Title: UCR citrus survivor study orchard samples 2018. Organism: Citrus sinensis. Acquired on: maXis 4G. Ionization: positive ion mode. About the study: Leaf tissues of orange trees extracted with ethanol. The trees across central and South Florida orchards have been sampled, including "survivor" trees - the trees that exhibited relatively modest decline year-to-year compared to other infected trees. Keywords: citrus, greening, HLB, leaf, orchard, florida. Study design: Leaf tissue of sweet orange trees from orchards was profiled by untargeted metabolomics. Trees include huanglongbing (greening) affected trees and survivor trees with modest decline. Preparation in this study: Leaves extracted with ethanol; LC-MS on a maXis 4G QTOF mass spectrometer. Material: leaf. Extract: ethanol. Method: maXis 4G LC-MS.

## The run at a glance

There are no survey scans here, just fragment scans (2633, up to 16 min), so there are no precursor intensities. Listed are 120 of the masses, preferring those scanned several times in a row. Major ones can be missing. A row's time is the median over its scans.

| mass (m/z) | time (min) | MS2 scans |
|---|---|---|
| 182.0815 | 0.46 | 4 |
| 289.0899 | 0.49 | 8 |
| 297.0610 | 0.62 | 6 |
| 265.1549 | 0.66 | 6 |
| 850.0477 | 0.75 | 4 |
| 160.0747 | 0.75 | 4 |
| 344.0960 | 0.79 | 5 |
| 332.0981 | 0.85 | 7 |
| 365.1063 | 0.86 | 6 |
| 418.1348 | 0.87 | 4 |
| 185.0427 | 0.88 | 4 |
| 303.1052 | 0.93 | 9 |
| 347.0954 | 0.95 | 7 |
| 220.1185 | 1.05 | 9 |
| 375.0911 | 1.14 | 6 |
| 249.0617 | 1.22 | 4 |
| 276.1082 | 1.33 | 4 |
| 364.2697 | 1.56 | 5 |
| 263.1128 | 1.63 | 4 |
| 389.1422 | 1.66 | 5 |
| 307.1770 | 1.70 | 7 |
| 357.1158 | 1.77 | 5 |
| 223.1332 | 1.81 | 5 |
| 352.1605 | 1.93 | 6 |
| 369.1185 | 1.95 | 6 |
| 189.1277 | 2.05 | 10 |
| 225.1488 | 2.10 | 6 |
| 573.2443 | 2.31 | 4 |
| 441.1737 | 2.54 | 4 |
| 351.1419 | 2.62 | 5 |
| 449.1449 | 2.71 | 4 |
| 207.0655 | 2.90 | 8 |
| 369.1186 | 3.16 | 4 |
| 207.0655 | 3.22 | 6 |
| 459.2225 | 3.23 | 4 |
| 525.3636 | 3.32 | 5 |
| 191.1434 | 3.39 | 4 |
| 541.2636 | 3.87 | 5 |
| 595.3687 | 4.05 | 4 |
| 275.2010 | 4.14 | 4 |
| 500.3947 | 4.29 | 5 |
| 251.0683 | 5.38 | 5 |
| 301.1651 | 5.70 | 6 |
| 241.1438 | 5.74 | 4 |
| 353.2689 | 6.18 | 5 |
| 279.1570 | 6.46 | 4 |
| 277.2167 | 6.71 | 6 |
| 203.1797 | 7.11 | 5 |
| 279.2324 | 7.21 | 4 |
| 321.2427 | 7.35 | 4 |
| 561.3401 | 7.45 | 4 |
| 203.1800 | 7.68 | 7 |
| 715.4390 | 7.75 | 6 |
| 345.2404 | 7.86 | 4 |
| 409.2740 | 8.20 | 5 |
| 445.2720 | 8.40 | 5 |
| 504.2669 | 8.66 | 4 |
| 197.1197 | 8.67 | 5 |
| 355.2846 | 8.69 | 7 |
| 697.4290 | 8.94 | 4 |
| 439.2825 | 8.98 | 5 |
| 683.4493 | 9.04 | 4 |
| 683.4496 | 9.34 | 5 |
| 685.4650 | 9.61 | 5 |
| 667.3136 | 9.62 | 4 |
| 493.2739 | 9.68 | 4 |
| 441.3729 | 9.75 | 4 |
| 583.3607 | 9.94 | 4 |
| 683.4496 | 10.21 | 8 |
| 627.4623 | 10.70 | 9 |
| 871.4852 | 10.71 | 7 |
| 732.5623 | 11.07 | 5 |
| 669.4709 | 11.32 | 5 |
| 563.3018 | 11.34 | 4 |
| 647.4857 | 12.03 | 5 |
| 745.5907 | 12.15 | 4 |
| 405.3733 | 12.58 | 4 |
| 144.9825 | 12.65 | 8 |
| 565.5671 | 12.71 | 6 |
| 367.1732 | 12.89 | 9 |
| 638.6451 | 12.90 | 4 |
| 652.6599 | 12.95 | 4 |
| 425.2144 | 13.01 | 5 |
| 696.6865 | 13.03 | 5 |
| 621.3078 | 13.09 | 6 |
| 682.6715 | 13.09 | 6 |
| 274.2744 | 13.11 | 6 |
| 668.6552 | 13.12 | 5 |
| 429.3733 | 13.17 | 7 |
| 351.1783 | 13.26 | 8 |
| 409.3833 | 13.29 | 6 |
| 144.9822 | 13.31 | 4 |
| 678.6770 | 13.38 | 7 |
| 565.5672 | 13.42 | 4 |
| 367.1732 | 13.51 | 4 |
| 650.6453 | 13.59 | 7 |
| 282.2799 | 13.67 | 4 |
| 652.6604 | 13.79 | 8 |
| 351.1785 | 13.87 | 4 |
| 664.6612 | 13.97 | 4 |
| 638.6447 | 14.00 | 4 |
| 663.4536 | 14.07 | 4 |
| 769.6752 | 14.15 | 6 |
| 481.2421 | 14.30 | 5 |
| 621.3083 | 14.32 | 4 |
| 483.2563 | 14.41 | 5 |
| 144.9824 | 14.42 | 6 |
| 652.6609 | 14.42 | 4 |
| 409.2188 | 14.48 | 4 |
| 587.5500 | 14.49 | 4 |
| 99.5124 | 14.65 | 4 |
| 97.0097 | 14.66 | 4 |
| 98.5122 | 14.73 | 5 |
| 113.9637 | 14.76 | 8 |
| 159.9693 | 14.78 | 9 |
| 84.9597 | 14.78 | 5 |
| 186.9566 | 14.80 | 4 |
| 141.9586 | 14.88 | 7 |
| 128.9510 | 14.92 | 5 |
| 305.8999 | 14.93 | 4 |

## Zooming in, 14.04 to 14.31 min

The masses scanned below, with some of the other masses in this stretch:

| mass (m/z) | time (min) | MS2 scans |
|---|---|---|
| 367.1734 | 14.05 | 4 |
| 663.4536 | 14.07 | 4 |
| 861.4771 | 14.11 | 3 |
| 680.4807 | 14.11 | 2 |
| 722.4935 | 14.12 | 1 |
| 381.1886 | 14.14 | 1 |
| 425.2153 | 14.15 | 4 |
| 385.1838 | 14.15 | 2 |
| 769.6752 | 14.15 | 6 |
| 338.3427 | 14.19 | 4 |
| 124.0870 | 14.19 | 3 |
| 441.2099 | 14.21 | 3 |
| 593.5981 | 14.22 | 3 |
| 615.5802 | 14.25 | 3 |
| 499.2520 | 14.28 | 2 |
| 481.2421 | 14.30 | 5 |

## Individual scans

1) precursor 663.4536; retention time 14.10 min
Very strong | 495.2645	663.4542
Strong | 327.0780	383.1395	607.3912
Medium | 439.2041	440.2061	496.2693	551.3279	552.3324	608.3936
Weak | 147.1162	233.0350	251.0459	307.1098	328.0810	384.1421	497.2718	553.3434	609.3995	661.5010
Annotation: [M+H]+ of Tris(2,4-di-tert-butylphenyl)phosphate (C42H63O4P); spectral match. CC(C)(C)c1ccc(OP(=O)(Oc2ccc(C(C)(C)C)cc2C(C)(C)C)Oc2ccc(C(C)(C)C)cc2C(C)(C)C)c(C(C)(C)C)c1 Isomers are not excluded. Belongs to Organic acids and derivatives > Organic phosphoric acids and derivatives.
Fragment ions:
663.4542 precursor
607.3912 C38H56O4P+ (loss of C4H8)
551.3279 C34H48O4P+ (loss of C8H16)
495.2645 C30H40O4P+ (loss of C12H24)
439.2041 C26H32O4P+
383.1395 C22H24O4P+
327.0780 C18H16O4P+

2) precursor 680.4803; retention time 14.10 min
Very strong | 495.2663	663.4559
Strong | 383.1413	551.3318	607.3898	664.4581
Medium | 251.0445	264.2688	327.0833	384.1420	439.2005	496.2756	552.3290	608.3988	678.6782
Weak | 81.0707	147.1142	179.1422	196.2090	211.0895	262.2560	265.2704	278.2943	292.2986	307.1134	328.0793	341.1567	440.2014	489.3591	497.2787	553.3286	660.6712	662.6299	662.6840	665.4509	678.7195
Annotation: Elutes with scan 1, and together they fit one molecule, C42H63O4P, as [M+H]+ there and [M+NH4]+ here. That would make the ion C42H67NO4P+.
Fragment ions:
663.4559 C42H64O4P+ (loss of NH3)
608.3988 C38H57O4P+•
607.3898 C38H56O4P+ (loss of C4H11N)
496.2756 C30H41O4P+•
495.2663 C30H40O4P+ (loss of C12H27N)
383.1413 C22H24O4P+
264.2688 C18H34N+

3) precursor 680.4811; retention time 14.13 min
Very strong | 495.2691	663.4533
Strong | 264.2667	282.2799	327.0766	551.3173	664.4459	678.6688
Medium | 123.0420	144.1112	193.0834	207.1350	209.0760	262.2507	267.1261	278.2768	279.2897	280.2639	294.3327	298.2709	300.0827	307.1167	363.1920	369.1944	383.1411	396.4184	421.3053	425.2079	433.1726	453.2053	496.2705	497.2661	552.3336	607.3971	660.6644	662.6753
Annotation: Appears at about the same time as scan 1, and together they fit one molecule, C42H63O4P, as [M+H]+ there and [M+NH4]+ here. So this ion is probably C42H67NO4P+.

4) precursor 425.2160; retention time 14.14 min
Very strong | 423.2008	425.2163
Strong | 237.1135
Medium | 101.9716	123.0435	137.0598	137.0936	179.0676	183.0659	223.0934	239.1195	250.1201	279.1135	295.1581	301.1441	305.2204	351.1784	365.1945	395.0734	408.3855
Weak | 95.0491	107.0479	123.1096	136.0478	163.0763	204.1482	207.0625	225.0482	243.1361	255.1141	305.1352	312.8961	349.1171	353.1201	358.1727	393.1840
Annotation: Mass differences fit C2H4O2 to 365.1945. Low-mass fragments fit 95.0491 C6H7O+.

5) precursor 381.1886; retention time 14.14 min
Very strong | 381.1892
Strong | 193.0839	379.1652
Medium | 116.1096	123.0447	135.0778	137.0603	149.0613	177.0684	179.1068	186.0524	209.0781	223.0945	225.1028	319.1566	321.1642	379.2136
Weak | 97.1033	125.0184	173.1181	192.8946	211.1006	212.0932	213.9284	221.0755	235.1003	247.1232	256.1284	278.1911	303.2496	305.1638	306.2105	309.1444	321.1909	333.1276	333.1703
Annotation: Low-mass fragments fit 137.0603 C8H9O2+, 123.0447 C7H7O2+.

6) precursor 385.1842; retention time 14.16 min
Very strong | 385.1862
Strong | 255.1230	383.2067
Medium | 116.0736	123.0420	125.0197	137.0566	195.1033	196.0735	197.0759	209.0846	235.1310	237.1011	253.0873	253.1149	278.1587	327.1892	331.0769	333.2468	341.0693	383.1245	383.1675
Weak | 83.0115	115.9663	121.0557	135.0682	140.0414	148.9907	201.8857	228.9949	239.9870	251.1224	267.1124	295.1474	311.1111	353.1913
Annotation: Best ion formula, uncertain: C19H29O8+. A better scan would help confirm this. Much of the strong signal is not assigned to this ion.

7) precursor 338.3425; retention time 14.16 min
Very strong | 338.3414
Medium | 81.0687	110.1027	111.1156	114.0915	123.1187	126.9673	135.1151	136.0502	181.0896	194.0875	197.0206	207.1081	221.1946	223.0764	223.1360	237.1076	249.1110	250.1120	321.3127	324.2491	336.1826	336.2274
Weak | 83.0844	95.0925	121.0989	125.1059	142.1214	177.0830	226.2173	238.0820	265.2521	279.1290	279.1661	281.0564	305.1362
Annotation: Best ion formula, uncertain: C22H44NO+. A better scan would help confirm this.

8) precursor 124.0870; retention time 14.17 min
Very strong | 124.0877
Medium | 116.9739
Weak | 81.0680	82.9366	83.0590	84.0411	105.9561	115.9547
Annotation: Best ion formula, uncertain: C6H10N3+.

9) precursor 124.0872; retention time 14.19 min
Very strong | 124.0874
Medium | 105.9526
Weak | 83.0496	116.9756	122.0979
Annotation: Best ion formula, uncertain: C6H10N3+.

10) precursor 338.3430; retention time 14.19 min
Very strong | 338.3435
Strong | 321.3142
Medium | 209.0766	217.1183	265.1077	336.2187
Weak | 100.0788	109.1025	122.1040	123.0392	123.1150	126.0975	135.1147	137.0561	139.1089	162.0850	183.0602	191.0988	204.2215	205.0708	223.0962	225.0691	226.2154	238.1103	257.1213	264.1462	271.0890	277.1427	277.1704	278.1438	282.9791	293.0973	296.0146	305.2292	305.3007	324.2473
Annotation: Best ion formula, uncertain: C22H44NO+. A better scan would help confirm this.

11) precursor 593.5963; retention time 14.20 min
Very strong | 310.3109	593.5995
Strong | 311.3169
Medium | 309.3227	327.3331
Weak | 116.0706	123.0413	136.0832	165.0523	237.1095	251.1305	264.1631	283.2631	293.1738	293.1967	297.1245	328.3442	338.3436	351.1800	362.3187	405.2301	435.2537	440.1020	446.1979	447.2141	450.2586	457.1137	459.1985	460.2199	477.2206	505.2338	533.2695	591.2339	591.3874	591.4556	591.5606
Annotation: [M+H]+ of C38H76N2O2; a weak lead is CCCCCCCCCCCCCCCCCC(=O)NCCNC(=O)CCCCCCCCCCCCCCCCC or something close to it. A better scan would help confirm this. (p = 0.65).
Fragment ions:
593.5995 precursor
310.3109 C20H40NO+
283.2631 C18H35O2+
116.0706 C5H10NO2+

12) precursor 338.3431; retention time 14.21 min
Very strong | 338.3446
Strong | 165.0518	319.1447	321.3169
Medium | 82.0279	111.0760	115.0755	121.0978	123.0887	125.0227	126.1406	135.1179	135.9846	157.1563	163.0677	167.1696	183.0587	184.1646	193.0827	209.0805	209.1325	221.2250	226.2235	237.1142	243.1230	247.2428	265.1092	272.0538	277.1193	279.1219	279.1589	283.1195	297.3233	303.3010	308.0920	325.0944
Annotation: Mass differences fit NH3 to 321.3169. Low-mass fragments fit 121.0978 C4H13N2O2+, 115.0755 C6H11O2+.

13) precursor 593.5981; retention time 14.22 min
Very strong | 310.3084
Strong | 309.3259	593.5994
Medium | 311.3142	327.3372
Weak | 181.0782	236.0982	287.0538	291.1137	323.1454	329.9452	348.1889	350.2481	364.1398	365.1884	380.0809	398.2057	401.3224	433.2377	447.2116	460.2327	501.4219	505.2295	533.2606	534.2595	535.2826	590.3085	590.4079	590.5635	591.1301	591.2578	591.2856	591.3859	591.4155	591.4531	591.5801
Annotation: Best ion formula, uncertain: C38H77N2O2+.

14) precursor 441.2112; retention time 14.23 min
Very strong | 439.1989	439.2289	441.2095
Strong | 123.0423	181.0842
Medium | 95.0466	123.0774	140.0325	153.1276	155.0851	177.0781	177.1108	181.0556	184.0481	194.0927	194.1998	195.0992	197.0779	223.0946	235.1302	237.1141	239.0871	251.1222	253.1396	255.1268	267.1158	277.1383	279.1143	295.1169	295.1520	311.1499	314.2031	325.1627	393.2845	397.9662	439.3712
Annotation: Mass differences fit C6H10O4 to 295.1520. Low-mass fragments fit 155.0851 C12H11+, 153.1276 C10H17O+.

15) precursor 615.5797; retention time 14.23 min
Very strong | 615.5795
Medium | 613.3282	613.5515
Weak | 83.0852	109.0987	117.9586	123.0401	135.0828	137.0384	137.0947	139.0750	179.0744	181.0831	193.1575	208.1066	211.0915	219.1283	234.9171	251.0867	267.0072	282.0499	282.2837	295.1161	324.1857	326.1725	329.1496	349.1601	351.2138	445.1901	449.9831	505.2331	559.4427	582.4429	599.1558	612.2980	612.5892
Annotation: Elutes with scan 11, and together they fit one molecule, C38H76N2O2, as [M+H]+ there and [M+Na]+ here. The ion is then C38H76N2NaO2+.

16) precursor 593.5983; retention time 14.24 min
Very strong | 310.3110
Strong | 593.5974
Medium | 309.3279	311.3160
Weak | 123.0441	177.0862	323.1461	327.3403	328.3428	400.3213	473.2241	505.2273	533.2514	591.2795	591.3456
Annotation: [M+H]+ of C38H76N2O2; a weak lead is CCCCCCCCCCCCCCCCCC(=O)NCCNC(=O)CCCCCCCCCCCCCCCCC or something close to it. A better scan would help confirm this. (p = 0.65).
Fragment ions:
593.5974 precursor
310.3110 C20H40NO+
309.3279 C20H41N2+

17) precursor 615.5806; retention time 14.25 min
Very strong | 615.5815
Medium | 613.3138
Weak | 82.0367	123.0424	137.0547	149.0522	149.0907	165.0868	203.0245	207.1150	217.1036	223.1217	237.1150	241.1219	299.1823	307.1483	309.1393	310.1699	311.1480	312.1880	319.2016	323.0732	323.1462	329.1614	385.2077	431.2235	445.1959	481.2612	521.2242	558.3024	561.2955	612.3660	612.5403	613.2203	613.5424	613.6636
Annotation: Elutes with scan 11, and together they fit one molecule, C38H76N2O2, as [M+H]+ there and [M+Na]+ here. That would make the ion C38H76N2NaO2+.

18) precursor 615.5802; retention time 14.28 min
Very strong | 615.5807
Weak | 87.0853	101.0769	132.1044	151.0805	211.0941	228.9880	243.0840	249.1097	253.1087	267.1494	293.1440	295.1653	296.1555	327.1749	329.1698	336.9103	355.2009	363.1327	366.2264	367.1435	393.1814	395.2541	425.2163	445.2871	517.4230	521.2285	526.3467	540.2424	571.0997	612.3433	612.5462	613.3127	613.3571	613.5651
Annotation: Appears at about the same time as scan 11, and the two masses fit one molecule, C38H76N2O2, as [M+H]+ there and [M+Na]+ here. The ion is then C38H76N2NaO2+.

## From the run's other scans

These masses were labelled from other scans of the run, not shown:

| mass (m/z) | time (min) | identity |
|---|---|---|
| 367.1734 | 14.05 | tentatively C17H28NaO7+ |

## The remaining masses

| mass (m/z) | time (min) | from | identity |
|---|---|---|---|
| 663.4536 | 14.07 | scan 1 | putatively Tris(2,4-di-tert-butylphenyl)phosphate, C42H63O4P [M+H]+, usually a lab contaminant |
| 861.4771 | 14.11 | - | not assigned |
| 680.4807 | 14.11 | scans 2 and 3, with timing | probably [M+NH4]+ of the molecule that gives 663.4536 (putatively Tris(2,4-di-tert-butylphenyl)phosphate), usually a lab contaminant |
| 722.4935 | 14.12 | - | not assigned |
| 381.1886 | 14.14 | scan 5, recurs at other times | not assigned (perhaps background, or a peak's tail) |
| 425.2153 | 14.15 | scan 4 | not assigned |
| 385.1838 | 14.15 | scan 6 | tentatively C19H29O8+ (the spectrum may be mixed) |
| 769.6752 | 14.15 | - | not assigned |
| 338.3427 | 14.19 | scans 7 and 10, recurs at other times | tentatively C22H44NO+ (perhaps background, or a peak's tail) |
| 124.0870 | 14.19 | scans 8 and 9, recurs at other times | tentatively C6H10N3+ (perhaps background, or a peak's tail) |
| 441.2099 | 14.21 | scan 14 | not assigned |
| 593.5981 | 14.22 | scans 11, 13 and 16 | tentatively CCCCCCCCCCCCCCCCCC(=O)NCCNC(=O)CCCCCCCCCCCCCCCCC or an isomer, C38H76N2O2 [M+H]+, usually a lab contaminant |
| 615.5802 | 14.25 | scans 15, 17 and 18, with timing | probably [M+Na]+ of the molecule that gives 593.5981 (C38H76N2O2), usually a lab contaminant |
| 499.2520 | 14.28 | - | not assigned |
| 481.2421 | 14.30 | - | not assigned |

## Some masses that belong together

- At 14.07 min, 2 masses probably come from one molecule, putatively Tris(2,4-di-tert-butylphenyl)phosphate (C42H63O4P), usually a lab contaminant: 663.4536 [M+H]+ and 680.4807 [M+NH4]+.
- At 14.22 min, 2 masses probably come from one molecule, tentatively CCCCCCCCCCCCCCCCCC(=O)NCCNC(=O)CCCCCCCCCCCCCCCCC or an isomer (C38H76N2O2), usually a lab contaminant: 593.5981 [M+H]+ and 615.5802 [M+Na]+.